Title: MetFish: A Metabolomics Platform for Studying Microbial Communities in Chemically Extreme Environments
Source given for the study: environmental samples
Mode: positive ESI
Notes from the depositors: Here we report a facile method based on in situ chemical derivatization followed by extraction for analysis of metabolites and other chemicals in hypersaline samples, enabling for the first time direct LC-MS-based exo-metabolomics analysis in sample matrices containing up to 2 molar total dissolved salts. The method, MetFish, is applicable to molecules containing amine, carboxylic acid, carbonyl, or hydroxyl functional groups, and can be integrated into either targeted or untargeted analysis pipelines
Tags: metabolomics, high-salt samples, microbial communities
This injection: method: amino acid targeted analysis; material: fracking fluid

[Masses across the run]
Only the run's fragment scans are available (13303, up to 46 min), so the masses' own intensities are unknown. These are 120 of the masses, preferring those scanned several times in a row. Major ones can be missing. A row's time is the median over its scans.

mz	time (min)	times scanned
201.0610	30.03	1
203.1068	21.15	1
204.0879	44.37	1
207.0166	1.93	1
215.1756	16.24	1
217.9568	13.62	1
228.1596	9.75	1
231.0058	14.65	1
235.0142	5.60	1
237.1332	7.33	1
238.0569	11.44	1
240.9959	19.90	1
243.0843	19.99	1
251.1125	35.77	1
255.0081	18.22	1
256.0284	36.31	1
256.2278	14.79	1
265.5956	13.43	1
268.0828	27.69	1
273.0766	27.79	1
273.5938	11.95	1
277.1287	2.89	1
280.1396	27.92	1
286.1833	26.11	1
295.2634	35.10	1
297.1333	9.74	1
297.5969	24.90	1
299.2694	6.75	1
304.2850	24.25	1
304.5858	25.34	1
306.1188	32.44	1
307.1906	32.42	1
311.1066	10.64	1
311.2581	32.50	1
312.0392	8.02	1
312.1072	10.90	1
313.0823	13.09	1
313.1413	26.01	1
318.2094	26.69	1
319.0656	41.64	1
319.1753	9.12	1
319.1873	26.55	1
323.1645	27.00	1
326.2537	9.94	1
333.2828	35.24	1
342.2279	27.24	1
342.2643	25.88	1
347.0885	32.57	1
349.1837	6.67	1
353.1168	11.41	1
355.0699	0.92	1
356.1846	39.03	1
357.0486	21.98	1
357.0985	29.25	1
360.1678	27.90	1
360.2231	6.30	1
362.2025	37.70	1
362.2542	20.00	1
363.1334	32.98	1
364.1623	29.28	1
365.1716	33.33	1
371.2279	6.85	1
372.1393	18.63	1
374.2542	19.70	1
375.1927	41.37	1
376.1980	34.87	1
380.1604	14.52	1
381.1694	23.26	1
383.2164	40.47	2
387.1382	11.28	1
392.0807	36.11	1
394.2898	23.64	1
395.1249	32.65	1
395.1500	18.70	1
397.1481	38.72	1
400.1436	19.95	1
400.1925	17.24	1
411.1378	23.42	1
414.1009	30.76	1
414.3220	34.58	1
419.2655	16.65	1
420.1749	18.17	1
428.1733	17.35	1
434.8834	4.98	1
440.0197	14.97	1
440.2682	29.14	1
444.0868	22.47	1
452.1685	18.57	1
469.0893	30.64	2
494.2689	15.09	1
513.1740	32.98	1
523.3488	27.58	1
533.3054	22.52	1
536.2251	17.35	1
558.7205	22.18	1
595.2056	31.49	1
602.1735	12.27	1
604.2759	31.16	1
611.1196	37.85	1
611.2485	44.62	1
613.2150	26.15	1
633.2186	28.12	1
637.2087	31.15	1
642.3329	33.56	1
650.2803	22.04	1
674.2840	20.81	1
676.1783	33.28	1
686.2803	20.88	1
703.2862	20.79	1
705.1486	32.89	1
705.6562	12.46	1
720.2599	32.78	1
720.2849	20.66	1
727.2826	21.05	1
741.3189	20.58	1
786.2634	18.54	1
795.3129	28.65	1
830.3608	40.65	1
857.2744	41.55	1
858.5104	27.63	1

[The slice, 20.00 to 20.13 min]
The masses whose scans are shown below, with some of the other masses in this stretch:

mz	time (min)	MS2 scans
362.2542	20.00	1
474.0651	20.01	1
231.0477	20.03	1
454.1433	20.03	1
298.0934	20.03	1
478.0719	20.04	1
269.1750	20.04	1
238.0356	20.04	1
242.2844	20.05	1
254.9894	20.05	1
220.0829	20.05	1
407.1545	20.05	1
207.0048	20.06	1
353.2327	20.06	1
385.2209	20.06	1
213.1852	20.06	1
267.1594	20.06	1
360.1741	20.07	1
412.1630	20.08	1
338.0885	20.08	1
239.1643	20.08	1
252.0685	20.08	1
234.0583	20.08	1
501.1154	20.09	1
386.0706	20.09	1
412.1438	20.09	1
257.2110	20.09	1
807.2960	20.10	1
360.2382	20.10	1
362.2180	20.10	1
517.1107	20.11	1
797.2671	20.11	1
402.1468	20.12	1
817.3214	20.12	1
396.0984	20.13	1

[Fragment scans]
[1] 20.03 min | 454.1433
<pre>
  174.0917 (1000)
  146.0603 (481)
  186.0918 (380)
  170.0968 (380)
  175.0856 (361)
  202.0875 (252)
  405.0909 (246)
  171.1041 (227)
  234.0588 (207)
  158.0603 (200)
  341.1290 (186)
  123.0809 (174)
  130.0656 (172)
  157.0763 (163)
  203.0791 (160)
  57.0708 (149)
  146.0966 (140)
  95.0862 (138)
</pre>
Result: Ion C23H24N3O5S+, likely [M+H]+ of C23H23N3O5S; structure open. (p = 0.83).
Candidates for C23H23N3O5S [M+H]+, with the chance of each: CN(C)c1cccc2c(S(=O)(=O)NC(Cc3c[nH]c4ccc(O)cc34)C(=O)O)cccc12 (in silico), p=0.11; none of these, p=0.89
Peaks: 57.0708 C4H9+; 95.0862 C7H11+; 123.0809 C8H11O+; 130.0656 C9H8N+; 146.0603 C9H8NO+; 146.0966 C10H12N+; 157.0763 C10H9N2+; 158.0603 C10H8NO+; 186.0918 C12H12NO+; 202.0875 C12H12NO2+; 234.0588 C12H12NO2S+; 341.1290 C22H17N2O2+; 405.0909 C22H17N2O4S+

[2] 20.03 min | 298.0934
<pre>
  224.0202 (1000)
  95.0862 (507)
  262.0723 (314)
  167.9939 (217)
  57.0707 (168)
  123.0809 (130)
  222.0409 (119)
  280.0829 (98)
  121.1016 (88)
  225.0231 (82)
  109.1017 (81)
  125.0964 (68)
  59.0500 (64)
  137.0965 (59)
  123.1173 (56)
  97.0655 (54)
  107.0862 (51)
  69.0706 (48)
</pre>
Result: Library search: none. Ranked ion formulas (unconfirmed): C13H16NO7+, score 0.81; C14H20NO2S2+, score 0.13. The first would be C13H15NO7 as [M+H]+. If C13H16NO7+: fragments: 280.0829 C13H14NO6+, 262.0723 C13H12NO5+, 224.0202 C9H6NO6+, 222.0409 C10H8NO5+, 137.0965 C9H13O+, 125.0964 C8H13O+, 123.0809 C8H11O+, 121.1016 C9H13+, 109.1017 C8H13+, 107.0862 C8H11+, 97.0655 C6H9O+, 95.0862 C7H11+, 69.0706 C5H9+, 59.0500 C3H7O+, 57.0707 C4H9+. Losses from the precursor: 2 H2O to 262.0723.

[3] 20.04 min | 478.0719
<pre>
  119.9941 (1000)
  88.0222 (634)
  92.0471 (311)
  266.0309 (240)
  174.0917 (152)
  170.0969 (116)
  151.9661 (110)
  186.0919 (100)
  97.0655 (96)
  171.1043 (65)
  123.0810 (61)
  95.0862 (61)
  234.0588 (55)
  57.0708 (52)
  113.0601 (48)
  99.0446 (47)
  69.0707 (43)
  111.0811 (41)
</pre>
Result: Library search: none. No formula scored well. By mass alone: 123.0810 C8H11O+, 97.0655 C6H9O+, 95.0862 C7H11+, 57.0708 C4H9+.

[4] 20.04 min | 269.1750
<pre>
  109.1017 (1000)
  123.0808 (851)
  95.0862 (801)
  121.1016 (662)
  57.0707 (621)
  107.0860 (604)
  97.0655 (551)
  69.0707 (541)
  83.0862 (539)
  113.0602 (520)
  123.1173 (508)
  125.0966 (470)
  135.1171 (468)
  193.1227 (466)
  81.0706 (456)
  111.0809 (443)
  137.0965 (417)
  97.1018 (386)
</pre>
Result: The ion is C15H25O4+. (p = 1.00).
Peaks: 57.0707 C4H9+; 69.0707 C5H9+; 81.0706 C6H9+; 83.0862 C6H11+; 95.0862 C7H11+; 97.0655 C6H9O+; 97.1018 C7H13+; 107.0860 C8H11+; 109.1017 C8H13+; 111.0809 C7H11O+; 113.0602 C6H9O2+; 121.1016 C9H13+; 123.0808 C8H11O+; 123.1173 C9H15+; 125.0966 C8H13O+; 135.1171 C10H15+; 137.0965 C9H13O+; 193.1227 C12H17O2+

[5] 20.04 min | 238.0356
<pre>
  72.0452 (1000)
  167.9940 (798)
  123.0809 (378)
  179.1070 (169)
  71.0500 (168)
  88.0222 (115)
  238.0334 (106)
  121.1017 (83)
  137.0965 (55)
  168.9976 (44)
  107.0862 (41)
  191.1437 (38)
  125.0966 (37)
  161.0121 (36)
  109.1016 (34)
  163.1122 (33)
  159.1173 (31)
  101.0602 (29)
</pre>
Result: Ion C11H12NOS2+, likely [M+H]+ of C11H11NOS2; structure open. (p = 0.79).
Peaks: 71.0500 C4H7O+; 72.0452 C3H6NO+; 88.0222 C3H6NS+; 107.0862 C8H11+; 167.9940 C7H6NS2+

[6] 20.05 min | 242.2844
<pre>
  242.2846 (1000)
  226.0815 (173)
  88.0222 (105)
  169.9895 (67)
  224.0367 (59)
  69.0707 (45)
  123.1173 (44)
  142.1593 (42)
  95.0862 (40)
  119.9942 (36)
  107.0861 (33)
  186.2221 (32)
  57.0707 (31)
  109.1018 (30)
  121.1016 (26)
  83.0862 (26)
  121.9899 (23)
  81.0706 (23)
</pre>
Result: Best ion formula, uncertain: C16H36N+.

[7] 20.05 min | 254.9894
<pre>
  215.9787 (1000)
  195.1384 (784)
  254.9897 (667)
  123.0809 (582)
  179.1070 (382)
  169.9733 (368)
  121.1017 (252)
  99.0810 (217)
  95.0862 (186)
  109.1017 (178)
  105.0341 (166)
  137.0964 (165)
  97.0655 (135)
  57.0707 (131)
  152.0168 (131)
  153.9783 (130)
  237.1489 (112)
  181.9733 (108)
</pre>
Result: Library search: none. No formula scored well.

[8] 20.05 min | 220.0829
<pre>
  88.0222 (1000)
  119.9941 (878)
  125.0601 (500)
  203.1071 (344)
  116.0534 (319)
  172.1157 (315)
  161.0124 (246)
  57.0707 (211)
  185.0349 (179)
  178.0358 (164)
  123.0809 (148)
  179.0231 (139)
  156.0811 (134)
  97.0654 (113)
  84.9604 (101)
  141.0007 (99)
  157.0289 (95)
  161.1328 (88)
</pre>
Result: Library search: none. No formula scored well. Losses from the precursor: C3H6 to 178.0358. By mass alone: 156.0811 C11H10N+, 57.0707 C4H9+.

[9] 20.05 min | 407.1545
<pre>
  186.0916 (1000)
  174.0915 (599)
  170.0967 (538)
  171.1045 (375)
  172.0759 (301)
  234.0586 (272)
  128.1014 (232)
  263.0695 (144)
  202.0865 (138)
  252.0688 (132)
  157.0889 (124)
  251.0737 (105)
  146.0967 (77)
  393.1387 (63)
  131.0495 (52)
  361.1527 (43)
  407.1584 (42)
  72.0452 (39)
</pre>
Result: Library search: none. Ranked ion formulas (unconfirmed): C22H23N4O2S+, score 0.48. By mass alone: 146.0967 C10H12N+.

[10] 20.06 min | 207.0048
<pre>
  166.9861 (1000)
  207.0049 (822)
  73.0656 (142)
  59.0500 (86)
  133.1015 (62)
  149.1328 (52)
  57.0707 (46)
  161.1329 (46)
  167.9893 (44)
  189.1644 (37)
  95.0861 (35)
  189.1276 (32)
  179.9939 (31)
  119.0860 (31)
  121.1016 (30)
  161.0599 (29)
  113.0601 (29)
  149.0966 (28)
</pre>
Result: Best ion formula, uncertain: C9H7N2S2+. (p = 0.54).
Peaks: 166.9861 C7H5NS2+•; 207.0049 C9H7N2S2+ (precursor)

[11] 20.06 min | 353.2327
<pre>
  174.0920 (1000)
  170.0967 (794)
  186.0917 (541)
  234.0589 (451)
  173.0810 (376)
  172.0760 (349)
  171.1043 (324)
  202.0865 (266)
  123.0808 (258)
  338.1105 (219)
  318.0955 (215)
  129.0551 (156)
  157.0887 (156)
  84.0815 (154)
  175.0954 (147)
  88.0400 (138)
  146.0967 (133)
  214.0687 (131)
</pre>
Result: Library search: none. No formula scored well. By mass alone: 146.0967 C10H12N+, 129.0551 C6H9O3+, 123.0808 C8H11O+, 88.0400 C3H6NO2+, 84.0815 C5H10N+. Commonly read as 84.0815 (lysine or pipecolate immonium), though other structures fit.

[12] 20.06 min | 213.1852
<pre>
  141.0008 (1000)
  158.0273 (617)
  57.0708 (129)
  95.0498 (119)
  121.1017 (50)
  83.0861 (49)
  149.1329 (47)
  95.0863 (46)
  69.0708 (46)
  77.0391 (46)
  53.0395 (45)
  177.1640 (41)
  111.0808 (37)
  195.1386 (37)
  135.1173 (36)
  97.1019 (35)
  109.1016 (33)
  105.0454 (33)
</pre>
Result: Ion C13H25O2+, likely [M+H]+ of C13H24O2; structure open. Some main peaks are unassigned, so the spectrum may be mixed.

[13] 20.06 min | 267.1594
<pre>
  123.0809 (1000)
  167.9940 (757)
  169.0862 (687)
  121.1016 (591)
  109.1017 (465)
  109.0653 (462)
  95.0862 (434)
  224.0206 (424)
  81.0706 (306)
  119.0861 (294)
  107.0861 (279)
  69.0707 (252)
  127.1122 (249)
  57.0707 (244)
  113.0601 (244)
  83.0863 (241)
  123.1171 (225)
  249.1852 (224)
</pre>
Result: Ion C15H23O4+, likely [M+H]+ of C15H22O4; structure open. (p = 0.92).
Peaks: 57.0707 C4H9+; 69.0707 C5H9+; 81.0706 C6H9+; 83.0863 C6H11+; 95.0862 C7H11+; 107.0861 C8H11+; 109.0653 C7H9O+; 109.1017 C8H13+; 113.0601 C6H9O2+; 119.0861 C9H11+; 121.1016 C9H13+; 123.0809 C8H11O+; 123.1171 C9H15+; 127.1122 C8H15O+; 169.0862 C9H13O3+

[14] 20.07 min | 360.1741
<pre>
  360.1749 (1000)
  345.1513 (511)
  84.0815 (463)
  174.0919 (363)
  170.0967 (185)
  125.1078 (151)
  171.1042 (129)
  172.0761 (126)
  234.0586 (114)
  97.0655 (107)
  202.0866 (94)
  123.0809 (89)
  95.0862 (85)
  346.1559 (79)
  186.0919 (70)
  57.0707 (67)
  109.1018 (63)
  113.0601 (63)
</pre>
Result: Best ion formula, uncertain: C19H26N3O2S+. Another ion of the same compound would help confirm this. (p = 0.82).
Peaks: 57.0707 C4H9+; 84.0815 C5H10N+; 95.0862 C7H11+; 97.0655 C6H9O+; 109.1018 C8H13+; 113.0601 C6H9O2+; 123.0809 C8H11O+; 125.1078 C7H13N2+; 172.0761 C11H10NO+; 186.0919 C12H12NO+; 202.0866 C12H12NO2+; 234.0586 C12H12NO2S+; 345.1513 C18H23N3O2S+•; 360.1749 C19H26N3O2S+ (precursor)

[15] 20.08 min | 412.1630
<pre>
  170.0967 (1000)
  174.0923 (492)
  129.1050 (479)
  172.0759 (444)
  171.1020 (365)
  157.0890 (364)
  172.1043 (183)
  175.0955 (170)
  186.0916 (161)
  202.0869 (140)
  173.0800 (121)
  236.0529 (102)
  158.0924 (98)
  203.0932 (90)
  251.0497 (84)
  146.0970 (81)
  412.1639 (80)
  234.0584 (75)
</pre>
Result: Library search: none. No formula scored well. By mass alone: 146.0970 C10H12N+.

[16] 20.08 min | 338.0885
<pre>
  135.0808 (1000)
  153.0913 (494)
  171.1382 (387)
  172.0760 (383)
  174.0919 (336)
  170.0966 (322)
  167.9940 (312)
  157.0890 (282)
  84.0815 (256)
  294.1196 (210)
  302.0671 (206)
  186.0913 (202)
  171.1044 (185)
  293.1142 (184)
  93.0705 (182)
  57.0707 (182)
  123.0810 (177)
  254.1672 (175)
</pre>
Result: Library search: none. Ranked ion formulas (unconfirmed): C16H20NO3S2+, score 0.13. By mass alone: 123.0810 C8H11O+, 93.0705 C7H9+, 84.0815 C5H10N+, 57.0707 C4H9+. Commonly read as 84.0815 (lysine or pipecolate immonium), though other structures fit.

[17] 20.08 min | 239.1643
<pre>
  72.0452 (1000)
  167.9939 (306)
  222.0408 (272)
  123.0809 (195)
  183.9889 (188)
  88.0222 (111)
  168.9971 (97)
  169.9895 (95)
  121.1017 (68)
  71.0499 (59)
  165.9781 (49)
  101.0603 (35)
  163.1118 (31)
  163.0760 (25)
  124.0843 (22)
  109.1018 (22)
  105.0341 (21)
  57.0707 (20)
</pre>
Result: Ion C14H23O3+, likely [M+H]+ of C14H22O3; structure open. Some main peaks are unassigned, so the spectrum may be mixed.

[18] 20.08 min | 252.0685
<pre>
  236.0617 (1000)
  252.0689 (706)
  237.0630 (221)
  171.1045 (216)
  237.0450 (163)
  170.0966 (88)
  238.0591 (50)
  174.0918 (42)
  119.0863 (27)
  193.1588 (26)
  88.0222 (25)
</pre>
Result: Ion C12H14NO3S+, likely [M+H]+ of C12H13NO3S; structure open.

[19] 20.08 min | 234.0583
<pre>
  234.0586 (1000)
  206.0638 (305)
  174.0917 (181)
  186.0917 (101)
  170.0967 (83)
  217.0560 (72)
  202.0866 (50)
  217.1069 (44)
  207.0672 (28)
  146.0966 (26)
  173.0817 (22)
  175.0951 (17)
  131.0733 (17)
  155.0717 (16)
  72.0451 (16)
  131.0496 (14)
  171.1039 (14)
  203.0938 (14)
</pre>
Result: Best ion formula, uncertain: C12H12NO2S+. (p = 0.84).
Peaks: 72.0451 C3H6NO+; 131.0496 C9H7O+; 146.0966 C10H12N+; 186.0917 C12H12NO+; 202.0866 C12H12NO2+; 206.0638 C11H12NOS+; 217.0560 C12H11NOS+•; 234.0586 C12H12NO2S+ (precursor)

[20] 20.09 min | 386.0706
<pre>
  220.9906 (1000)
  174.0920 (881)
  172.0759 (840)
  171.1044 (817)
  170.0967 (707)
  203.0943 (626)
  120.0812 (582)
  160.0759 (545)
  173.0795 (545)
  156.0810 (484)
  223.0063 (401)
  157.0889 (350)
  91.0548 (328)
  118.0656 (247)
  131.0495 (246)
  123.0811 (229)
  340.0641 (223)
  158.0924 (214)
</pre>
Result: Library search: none. Ranked ion formulas (unconfirmed): C19H16NO6S+, score 0.36. By mass alone: 156.0810 C11H10N+, 123.0811 C8H11O+, 120.0812 C8H10N+, 118.0656 C8H8N+, 91.0548 C7H7+. Commonly read as 120.0812 (phenylalanine immonium), 91.0548 (benzyl or tropylium), though other structures fit.

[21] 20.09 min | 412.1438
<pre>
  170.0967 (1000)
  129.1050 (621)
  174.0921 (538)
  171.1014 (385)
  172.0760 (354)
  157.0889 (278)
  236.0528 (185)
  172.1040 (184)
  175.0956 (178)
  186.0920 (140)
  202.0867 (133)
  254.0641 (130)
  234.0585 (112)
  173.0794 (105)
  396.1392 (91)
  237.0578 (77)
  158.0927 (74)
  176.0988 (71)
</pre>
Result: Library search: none. No formula scored well.

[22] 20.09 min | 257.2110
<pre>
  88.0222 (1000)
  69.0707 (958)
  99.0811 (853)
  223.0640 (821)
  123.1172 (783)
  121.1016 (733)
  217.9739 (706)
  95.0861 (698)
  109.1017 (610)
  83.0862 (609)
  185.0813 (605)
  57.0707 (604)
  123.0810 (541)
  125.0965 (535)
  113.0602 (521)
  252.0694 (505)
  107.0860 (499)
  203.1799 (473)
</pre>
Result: Best ion formula, uncertain: C15H29O3+. (p = 0.90).
Peaks: 57.0707 C4H9+; 69.0707 C5H9+; 83.0862 C6H11+; 95.0861 C7H11+; 99.0811 C6H11O+; 107.0860 C8H11+; 109.1017 C8H13+; 113.0602 C6H9O2+; 121.1016 C9H13+; 123.0810 C8H11O+; 123.1172 C9H15+; 125.0965 C8H13O+; 203.1799 C15H23+

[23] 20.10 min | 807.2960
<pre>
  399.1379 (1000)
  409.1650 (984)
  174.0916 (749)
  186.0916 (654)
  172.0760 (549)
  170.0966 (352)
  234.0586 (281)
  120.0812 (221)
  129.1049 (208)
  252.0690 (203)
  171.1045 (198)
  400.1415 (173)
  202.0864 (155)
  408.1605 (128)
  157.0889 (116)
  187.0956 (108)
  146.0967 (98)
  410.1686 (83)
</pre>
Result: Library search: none. No formula scored well. By mass alone: 146.0967 C10H12N+, 120.0812 C8H10N+. Commonly read as 120.0812 (phenylalanine immonium), though other structures fit.

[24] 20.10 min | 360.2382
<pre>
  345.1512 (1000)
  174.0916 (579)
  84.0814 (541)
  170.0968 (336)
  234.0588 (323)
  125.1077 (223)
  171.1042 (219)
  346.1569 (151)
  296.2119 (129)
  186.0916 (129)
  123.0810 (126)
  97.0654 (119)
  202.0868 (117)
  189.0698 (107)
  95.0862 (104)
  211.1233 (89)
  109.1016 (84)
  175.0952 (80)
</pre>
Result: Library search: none. No formula scored well. By mass alone: 125.1077 C7H13N2+, 123.0810 C8H11O+, 109.1016 C8H13+, 97.0654 C6H9O+, 95.0862 C7H11+, 84.0814 C5H10N+. Commonly read as 84.0814 (lysine or pipecolate immonium), though other structures fit.

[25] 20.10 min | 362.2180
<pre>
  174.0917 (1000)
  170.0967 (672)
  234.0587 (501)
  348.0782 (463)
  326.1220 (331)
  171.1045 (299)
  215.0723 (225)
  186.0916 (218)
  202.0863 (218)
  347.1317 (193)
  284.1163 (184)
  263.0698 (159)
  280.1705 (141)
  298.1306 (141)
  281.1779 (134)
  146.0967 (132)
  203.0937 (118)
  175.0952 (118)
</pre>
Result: Best ion formula, uncertain: C17H32NO7+. This spectrum alone may not be enough to confirm it.

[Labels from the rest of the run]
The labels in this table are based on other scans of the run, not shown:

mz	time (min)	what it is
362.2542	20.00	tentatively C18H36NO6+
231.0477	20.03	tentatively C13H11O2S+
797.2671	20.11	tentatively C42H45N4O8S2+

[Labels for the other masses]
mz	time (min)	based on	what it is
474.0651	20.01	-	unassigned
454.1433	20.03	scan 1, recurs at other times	probably C23H23N3O5S [M+H]+ (perhaps background, or a peak's tail)
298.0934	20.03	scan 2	unassigned
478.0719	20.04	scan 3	unassigned
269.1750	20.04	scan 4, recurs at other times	C15H25O4+ (perhaps background, or a peak's tail)
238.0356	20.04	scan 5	probably C11H11NOS2 [M+H]+
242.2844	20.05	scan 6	tentatively C16H36N+
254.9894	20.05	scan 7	unassigned
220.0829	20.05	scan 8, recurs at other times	unassigned (perhaps background, or a peak's tail)
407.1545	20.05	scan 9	unassigned
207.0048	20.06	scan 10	tentatively C9H7N2S2+
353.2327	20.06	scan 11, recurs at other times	unassigned (perhaps background, or a peak's tail)
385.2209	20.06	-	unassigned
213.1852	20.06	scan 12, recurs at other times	probably C13H24O2 [M+H]+ (the spectrum may be mixed) (perhaps background, or a peak's tail)
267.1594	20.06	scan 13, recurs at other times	probably C15H22O4 [M+H]+ (perhaps background, or a peak's tail)
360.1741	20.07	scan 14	tentatively C19H26N3O2S+
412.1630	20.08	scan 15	unassigned
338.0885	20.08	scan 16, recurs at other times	unassigned (perhaps background, or a peak's tail)
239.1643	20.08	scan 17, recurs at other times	probably C14H22O3 [M+H]+ (the spectrum may be mixed) (perhaps background, or a peak's tail)
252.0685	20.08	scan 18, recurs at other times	probably C12H13NO3S [M+H]+ (perhaps background, or a peak's tail)
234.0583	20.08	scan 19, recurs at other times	tentatively C12H12NO2S+ (perhaps background, or a peak's tail)
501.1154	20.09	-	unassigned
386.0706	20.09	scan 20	unassigned
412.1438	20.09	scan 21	unassigned
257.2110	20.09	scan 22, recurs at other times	tentatively C15H29O3+ (perhaps background, or a peak's tail)
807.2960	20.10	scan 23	unassigned
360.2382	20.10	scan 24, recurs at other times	unassigned (perhaps background, or a peak's tail)
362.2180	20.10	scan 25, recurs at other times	tentatively C17H32NO7+ (perhaps background, or a peak's tail)
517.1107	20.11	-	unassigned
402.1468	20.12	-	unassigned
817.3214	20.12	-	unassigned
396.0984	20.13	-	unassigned